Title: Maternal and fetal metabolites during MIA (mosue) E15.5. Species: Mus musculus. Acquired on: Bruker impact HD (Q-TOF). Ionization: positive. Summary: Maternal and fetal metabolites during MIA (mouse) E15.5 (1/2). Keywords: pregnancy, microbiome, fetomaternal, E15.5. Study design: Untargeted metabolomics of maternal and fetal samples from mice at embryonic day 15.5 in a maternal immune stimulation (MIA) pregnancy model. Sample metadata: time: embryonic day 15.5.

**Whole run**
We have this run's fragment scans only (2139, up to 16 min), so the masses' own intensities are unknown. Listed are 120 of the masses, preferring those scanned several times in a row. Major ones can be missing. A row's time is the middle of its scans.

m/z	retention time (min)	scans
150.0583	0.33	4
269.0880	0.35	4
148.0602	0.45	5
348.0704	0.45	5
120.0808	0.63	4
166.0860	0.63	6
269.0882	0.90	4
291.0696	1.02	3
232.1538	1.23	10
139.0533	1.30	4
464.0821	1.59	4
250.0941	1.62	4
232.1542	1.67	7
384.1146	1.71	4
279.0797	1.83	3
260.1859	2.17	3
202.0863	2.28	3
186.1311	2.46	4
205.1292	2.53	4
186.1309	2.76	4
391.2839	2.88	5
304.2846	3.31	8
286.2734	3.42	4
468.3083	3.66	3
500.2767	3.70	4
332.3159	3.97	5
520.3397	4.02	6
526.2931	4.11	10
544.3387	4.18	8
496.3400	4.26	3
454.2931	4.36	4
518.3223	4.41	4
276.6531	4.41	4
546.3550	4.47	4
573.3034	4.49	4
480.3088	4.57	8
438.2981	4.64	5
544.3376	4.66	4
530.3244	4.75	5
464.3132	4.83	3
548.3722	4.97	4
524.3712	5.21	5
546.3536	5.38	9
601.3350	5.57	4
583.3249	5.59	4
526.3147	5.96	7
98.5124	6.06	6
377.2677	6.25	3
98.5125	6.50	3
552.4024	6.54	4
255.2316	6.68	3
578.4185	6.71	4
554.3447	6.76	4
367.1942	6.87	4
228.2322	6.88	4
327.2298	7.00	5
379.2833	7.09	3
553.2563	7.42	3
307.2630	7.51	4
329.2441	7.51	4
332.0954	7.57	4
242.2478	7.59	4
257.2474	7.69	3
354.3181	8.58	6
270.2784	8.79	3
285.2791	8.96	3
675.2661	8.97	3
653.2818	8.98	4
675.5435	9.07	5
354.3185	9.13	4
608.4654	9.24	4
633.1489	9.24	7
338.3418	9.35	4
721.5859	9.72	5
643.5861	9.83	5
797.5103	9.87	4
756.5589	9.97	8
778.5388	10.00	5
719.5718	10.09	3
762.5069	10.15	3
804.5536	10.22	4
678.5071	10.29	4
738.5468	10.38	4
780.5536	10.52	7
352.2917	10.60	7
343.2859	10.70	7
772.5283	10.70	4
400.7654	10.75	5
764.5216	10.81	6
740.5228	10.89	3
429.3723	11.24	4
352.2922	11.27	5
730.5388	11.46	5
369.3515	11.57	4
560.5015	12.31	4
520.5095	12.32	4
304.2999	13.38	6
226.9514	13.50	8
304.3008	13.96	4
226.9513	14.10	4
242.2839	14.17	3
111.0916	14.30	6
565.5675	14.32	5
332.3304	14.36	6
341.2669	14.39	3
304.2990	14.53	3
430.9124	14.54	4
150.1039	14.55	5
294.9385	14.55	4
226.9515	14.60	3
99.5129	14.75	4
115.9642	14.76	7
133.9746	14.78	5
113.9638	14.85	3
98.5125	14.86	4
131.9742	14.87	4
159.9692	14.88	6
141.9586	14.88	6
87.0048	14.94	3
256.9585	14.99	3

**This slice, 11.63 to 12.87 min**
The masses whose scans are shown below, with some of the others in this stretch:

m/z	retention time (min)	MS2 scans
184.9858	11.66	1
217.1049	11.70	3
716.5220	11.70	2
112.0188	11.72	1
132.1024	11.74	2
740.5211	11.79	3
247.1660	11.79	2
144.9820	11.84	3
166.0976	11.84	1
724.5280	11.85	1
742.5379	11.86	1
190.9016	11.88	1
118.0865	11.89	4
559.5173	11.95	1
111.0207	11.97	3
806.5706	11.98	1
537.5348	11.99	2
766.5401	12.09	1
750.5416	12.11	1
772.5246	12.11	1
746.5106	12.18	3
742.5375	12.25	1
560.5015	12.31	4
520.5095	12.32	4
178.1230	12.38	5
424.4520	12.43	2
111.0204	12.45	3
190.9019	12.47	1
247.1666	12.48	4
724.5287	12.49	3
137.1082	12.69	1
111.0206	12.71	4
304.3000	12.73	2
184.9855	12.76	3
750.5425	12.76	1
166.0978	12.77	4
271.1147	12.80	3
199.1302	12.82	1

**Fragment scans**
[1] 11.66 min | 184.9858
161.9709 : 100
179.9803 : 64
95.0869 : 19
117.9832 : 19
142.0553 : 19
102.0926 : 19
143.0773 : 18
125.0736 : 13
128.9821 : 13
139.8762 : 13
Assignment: Likely inorganic or metal-containing ion. A better scan would help confirm this.

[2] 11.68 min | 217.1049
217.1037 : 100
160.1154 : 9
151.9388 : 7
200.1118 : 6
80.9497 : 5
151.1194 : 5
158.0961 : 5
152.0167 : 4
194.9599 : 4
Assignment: Likely inorganic or metal-containing ion. A better scan would help confirm this.

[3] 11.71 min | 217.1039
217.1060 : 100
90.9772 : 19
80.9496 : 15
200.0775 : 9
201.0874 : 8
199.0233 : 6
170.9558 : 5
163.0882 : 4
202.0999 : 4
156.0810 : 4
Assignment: Likely inorganic or metal-containing ion. A better scan would help confirm this.

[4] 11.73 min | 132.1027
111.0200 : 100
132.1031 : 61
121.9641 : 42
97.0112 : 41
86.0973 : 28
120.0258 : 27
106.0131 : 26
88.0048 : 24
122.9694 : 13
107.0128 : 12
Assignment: Losses from the precursor: CH2O2 to 86.0973.

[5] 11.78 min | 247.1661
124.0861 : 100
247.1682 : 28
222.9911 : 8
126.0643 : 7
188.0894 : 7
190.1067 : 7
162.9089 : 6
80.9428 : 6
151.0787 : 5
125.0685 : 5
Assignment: The ion is C12H19N6+. A better scan would help confirm this.
Peak formulas, by exact mass: 124.0861 = C6H10N3+ (C6H9N3 lost) | 190.1067 = C9H12N5+ (C3H7N lost) | 247.1682 = C12H19N6+ precursor

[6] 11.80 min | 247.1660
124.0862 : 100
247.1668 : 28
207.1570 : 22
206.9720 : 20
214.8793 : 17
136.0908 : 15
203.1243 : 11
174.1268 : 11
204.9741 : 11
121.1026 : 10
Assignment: The ion is C12H19N6+. A better scan would help confirm this.

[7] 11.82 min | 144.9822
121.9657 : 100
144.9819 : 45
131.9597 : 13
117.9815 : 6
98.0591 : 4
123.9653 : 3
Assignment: Likely inorganic or metal-containing ion.

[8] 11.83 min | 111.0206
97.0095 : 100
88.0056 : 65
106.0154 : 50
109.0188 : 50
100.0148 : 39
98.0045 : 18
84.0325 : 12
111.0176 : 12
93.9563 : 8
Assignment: Tentative composition C2H8O3P+. A better scan would help confirm this. Some main peaks are unassigned, so the spectrum may be mixed.

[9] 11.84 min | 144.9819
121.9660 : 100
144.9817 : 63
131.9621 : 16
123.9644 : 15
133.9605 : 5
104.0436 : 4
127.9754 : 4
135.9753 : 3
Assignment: Likely inorganic or metal-containing ion.

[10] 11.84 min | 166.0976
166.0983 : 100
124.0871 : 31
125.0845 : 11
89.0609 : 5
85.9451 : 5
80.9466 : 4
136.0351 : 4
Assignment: Ion C8H12N3O+, likely [M+H]+ of C8H11N3O; structure open. A better scan would help confirm this.
Peak formulas, by exact mass: 124.0871 = C6H10N3+ (C2H2O lost) | 166.0983 = C8H12N3O+ precursor

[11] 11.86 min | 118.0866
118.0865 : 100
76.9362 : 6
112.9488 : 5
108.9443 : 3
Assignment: Tentative composition C5H12NO2+.

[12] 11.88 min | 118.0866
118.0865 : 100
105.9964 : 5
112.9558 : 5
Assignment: The ion is C5H12NO2+. A better scan would help confirm this.

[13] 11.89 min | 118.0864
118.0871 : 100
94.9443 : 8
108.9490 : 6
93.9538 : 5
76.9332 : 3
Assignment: The ion is C5H12NO2+.

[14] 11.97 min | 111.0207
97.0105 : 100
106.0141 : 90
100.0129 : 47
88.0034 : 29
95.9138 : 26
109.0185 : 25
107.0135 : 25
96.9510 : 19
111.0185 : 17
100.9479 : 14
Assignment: Tentative composition C2H8O3P+. A better scan would help confirm this. Some main peaks are unassigned, so the spectrum may be mixed.

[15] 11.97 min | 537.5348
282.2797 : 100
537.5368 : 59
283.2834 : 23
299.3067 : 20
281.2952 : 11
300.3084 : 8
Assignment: Tentative composition C34H69N2O2+. The call may need more than this one scan.
Possible structures for C34H68N2O2 [M+H]+ (probability): N-[2-(hexadecanoylamino)ethyl]hexadecanamide, CCCCCCCCCCCCCCCC(=O)NCCNC(=O)CCCCCCCCCCCCCCC 48% | none of these 52%
Peak formulas, by exact mass: 281.2952 = C18H37N2+ | 282.2797 = C18H36NO+ | 537.5368 = C34H69N2O2+ precursor

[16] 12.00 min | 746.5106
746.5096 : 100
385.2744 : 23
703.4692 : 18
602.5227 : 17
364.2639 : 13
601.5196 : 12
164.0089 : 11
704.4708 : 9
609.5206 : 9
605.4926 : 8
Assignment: Tentative composition C41H74NNaO7P+.
Peak formulas, by exact mass: 364.2639 = C25H34NO+ | 601.5196 = C39H69O4+ (C2H5NNaO3P lost) | 609.5206 = C39H70NaO3+ (C2H4NO4P lost) | 703.4692 = C39H69NaO7P+ (C2H5N lost) | 746.5096 = C41H74NNaO7P+ precursor

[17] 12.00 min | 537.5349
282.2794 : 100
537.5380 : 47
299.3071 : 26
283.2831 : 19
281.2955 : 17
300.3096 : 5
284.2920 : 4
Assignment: Tentative composition C34H69N2O2+. The call may need more than this one scan.
Possible structures for C34H68N2O2 [M+H]+ (probability): N-[2-(hexadecanoylamino)ethyl]hexadecanamide, CCCCCCCCCCCCCCCC(=O)NCCNC(=O)CCCCCCCCCCCCCCC 42% | none of these 58%
Peak formulas, by exact mass: 281.2955 = C18H37N2+ | 282.2794 = C18H36NO+ | 284.2920 = C18H38NO+ | 537.5380 = C34H69N2O2+ precursor

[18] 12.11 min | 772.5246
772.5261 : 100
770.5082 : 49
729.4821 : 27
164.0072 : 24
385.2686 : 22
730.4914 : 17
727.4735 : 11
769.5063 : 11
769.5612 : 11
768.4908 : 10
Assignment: Tentative composition C43H76NNaO7P+.

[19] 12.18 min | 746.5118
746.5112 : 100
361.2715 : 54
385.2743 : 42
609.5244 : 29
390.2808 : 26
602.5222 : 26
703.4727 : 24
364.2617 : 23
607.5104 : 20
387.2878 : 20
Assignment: Likely the lipid PE O-38:8 (C43H72NO7P, [M+H]+).
Peak formulas, by exact mass: 361.2715 = C23H37O3+ | 387.2878 = C25H39O3+ | 602.5222 = C39H70O4+• | 609.5244 = C41H69O3+ (C2H4NO4P lost) | 746.5112 = C43H73NO7P+ precursor

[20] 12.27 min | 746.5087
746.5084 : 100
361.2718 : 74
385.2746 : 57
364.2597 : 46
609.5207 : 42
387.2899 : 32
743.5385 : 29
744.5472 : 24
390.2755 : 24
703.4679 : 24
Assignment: Tentative composition C43H73NO7P+. Class: Glycerophospholipids.
Peak formulas, by exact mass: 361.2718 = C23H37O3+ | 609.5207 = C41H69O3+ (C2H4NO4P lost) | 703.4679 = C41H68O7P+ (C2H5N lost) | 746.5084 = C43H73NO7P+ precursor

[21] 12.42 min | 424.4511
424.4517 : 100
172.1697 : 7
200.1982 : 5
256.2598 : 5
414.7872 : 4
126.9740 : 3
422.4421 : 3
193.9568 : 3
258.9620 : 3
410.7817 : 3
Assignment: Tentative composition C28H58NO+.

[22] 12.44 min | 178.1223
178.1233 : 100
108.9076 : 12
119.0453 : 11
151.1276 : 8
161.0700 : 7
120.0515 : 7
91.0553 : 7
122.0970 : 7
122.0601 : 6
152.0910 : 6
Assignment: Ion C11H16NO+, likely [M+H]+ of C11H15NO; structure open.

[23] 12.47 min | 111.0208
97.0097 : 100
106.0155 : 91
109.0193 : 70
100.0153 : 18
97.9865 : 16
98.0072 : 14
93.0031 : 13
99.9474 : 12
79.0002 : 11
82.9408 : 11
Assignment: Tentative composition C2H8O3P+. A better scan would help confirm this. Some main peaks are unassigned, so the spectrum may be mixed.

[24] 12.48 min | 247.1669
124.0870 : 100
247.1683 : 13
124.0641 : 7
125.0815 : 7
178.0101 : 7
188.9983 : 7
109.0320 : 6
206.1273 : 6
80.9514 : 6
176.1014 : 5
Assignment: Tentative composition C12H19N6+. A better scan would help confirm this.
Peak formulas, by exact mass: 124.0870 = C6H10N3+ (C6H9N3 lost) | 125.0815 = C5H9N4+ (C7H10N2 lost) | 247.1683 = C12H19N6+ precursor

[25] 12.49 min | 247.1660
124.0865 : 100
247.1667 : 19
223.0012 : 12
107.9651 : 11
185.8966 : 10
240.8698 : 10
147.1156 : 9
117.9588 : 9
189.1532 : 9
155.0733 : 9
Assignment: Tentative composition C12H19N6+. A better scan would help confirm this.
Peak formulas, by exact mass: 124.0865 = C6H10N3+ (C6H9N3 lost) | 247.1667 = C12H19N6+ precursor

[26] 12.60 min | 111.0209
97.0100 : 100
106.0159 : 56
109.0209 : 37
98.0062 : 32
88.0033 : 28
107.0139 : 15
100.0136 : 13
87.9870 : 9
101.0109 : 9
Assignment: Tentative composition C2H8O3P+. A better scan would help confirm this. Some main peaks are unassigned, so the spectrum may be mixed.

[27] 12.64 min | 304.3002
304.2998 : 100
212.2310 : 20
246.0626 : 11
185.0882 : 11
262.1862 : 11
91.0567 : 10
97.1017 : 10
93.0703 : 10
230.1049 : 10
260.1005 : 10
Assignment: Tentative composition C21H38N+.

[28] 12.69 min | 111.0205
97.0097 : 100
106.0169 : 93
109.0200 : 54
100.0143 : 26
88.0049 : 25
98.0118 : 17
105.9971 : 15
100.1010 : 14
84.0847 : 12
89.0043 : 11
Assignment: Tentative composition C2H8O3P+. A better scan would help confirm this. Some main peaks are unassigned, so the spectrum may be mixed.

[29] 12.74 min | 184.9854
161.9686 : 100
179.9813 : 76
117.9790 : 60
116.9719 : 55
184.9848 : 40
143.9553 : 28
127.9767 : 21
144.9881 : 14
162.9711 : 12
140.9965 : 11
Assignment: Likely inorganic or metal-containing ion.

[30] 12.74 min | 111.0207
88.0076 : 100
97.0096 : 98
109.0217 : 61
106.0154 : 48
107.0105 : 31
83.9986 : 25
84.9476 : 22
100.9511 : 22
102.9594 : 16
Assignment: Tentative composition C2H8O3P+. A better scan would help confirm this. Some main peaks are unassigned, so the spectrum may be mixed.

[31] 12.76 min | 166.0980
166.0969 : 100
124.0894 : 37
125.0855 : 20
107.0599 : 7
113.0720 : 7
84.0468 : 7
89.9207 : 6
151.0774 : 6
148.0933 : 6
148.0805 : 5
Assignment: Tentative composition C8H12N3O+. A better scan would help confirm this.

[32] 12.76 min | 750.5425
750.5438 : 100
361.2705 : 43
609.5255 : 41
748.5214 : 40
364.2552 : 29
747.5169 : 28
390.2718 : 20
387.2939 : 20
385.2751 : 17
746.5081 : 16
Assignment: The ion is C43H77NO7P+.

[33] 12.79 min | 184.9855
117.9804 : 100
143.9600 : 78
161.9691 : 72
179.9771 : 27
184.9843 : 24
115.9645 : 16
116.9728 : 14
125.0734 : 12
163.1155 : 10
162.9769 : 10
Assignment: Likely inorganic or metal-containing ion.

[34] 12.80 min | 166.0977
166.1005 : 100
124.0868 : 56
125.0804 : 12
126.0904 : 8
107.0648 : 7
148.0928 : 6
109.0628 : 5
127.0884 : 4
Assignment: Tentative formulas, best first: C8H12N3O+ 0.27. Losses from the precursor: C2H2O to 124.0868.

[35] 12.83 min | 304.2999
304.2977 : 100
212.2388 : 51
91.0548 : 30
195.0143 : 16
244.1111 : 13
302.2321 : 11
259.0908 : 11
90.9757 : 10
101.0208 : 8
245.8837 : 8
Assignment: Tentative composition C21H38N+.

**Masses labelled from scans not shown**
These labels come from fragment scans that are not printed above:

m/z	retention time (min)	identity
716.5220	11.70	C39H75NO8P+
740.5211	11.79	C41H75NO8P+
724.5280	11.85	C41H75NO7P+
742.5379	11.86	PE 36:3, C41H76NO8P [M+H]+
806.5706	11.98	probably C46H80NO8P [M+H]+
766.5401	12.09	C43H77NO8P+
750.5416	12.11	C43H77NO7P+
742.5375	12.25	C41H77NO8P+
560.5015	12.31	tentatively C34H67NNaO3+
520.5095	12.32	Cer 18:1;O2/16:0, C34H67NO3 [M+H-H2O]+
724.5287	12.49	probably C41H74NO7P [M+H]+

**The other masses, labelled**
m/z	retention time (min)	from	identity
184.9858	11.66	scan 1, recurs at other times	probably an inorganic or metal-containing ion (perhaps background, or a peak's tail)
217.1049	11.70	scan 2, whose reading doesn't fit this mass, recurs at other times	unlabelled (perhaps background, or a peak's tail)
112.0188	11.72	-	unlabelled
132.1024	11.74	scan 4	unlabelled
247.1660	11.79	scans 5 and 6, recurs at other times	probably C12H19N6+ (perhaps background, or a peak's tail)
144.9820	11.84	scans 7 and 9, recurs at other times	probably an inorganic or metal-containing ion (perhaps background, or a peak's tail)
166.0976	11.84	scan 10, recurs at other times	probably C8H11N3O [M+H]+ (perhaps background, or a peak's tail)
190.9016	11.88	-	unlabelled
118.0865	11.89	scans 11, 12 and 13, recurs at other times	tentatively C5H12NO2+ (perhaps background, or a peak's tail)
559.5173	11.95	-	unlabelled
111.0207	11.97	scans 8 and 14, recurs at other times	tentatively C2H8O3P+ (the spectrum may be mixed) (perhaps background, or a peak's tail)
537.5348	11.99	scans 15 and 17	tentatively C34H69N2O2+
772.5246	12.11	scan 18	tentatively C43H76NNaO7P+
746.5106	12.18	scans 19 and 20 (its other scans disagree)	likely PE O-38:8, C43H72NO7P [M+H]+
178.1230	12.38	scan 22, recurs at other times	probably C11H15NO [M+H]+ (perhaps background, or a peak's tail)
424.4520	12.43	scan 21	tentatively C28H58NO+
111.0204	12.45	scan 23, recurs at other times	tentatively C2H8O3P+ (the spectrum may be mixed) (perhaps background, or a peak's tail)
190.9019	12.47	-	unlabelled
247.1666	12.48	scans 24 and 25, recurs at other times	tentatively C12H19N6+ (perhaps background, or a peak's tail)
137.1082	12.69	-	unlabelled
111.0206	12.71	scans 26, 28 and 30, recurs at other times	tentatively C2H8O3P+ (the spectrum may be mixed) (perhaps background, or a peak's tail)
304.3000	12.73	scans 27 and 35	tentatively C21H38N+
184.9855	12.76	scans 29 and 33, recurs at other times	probably an inorganic or metal-containing ion (perhaps background, or a peak's tail)
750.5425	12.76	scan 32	probably C43H77NO7P+
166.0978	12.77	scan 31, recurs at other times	tentatively C8H12N3O+ (perhaps background, or a peak's tail)
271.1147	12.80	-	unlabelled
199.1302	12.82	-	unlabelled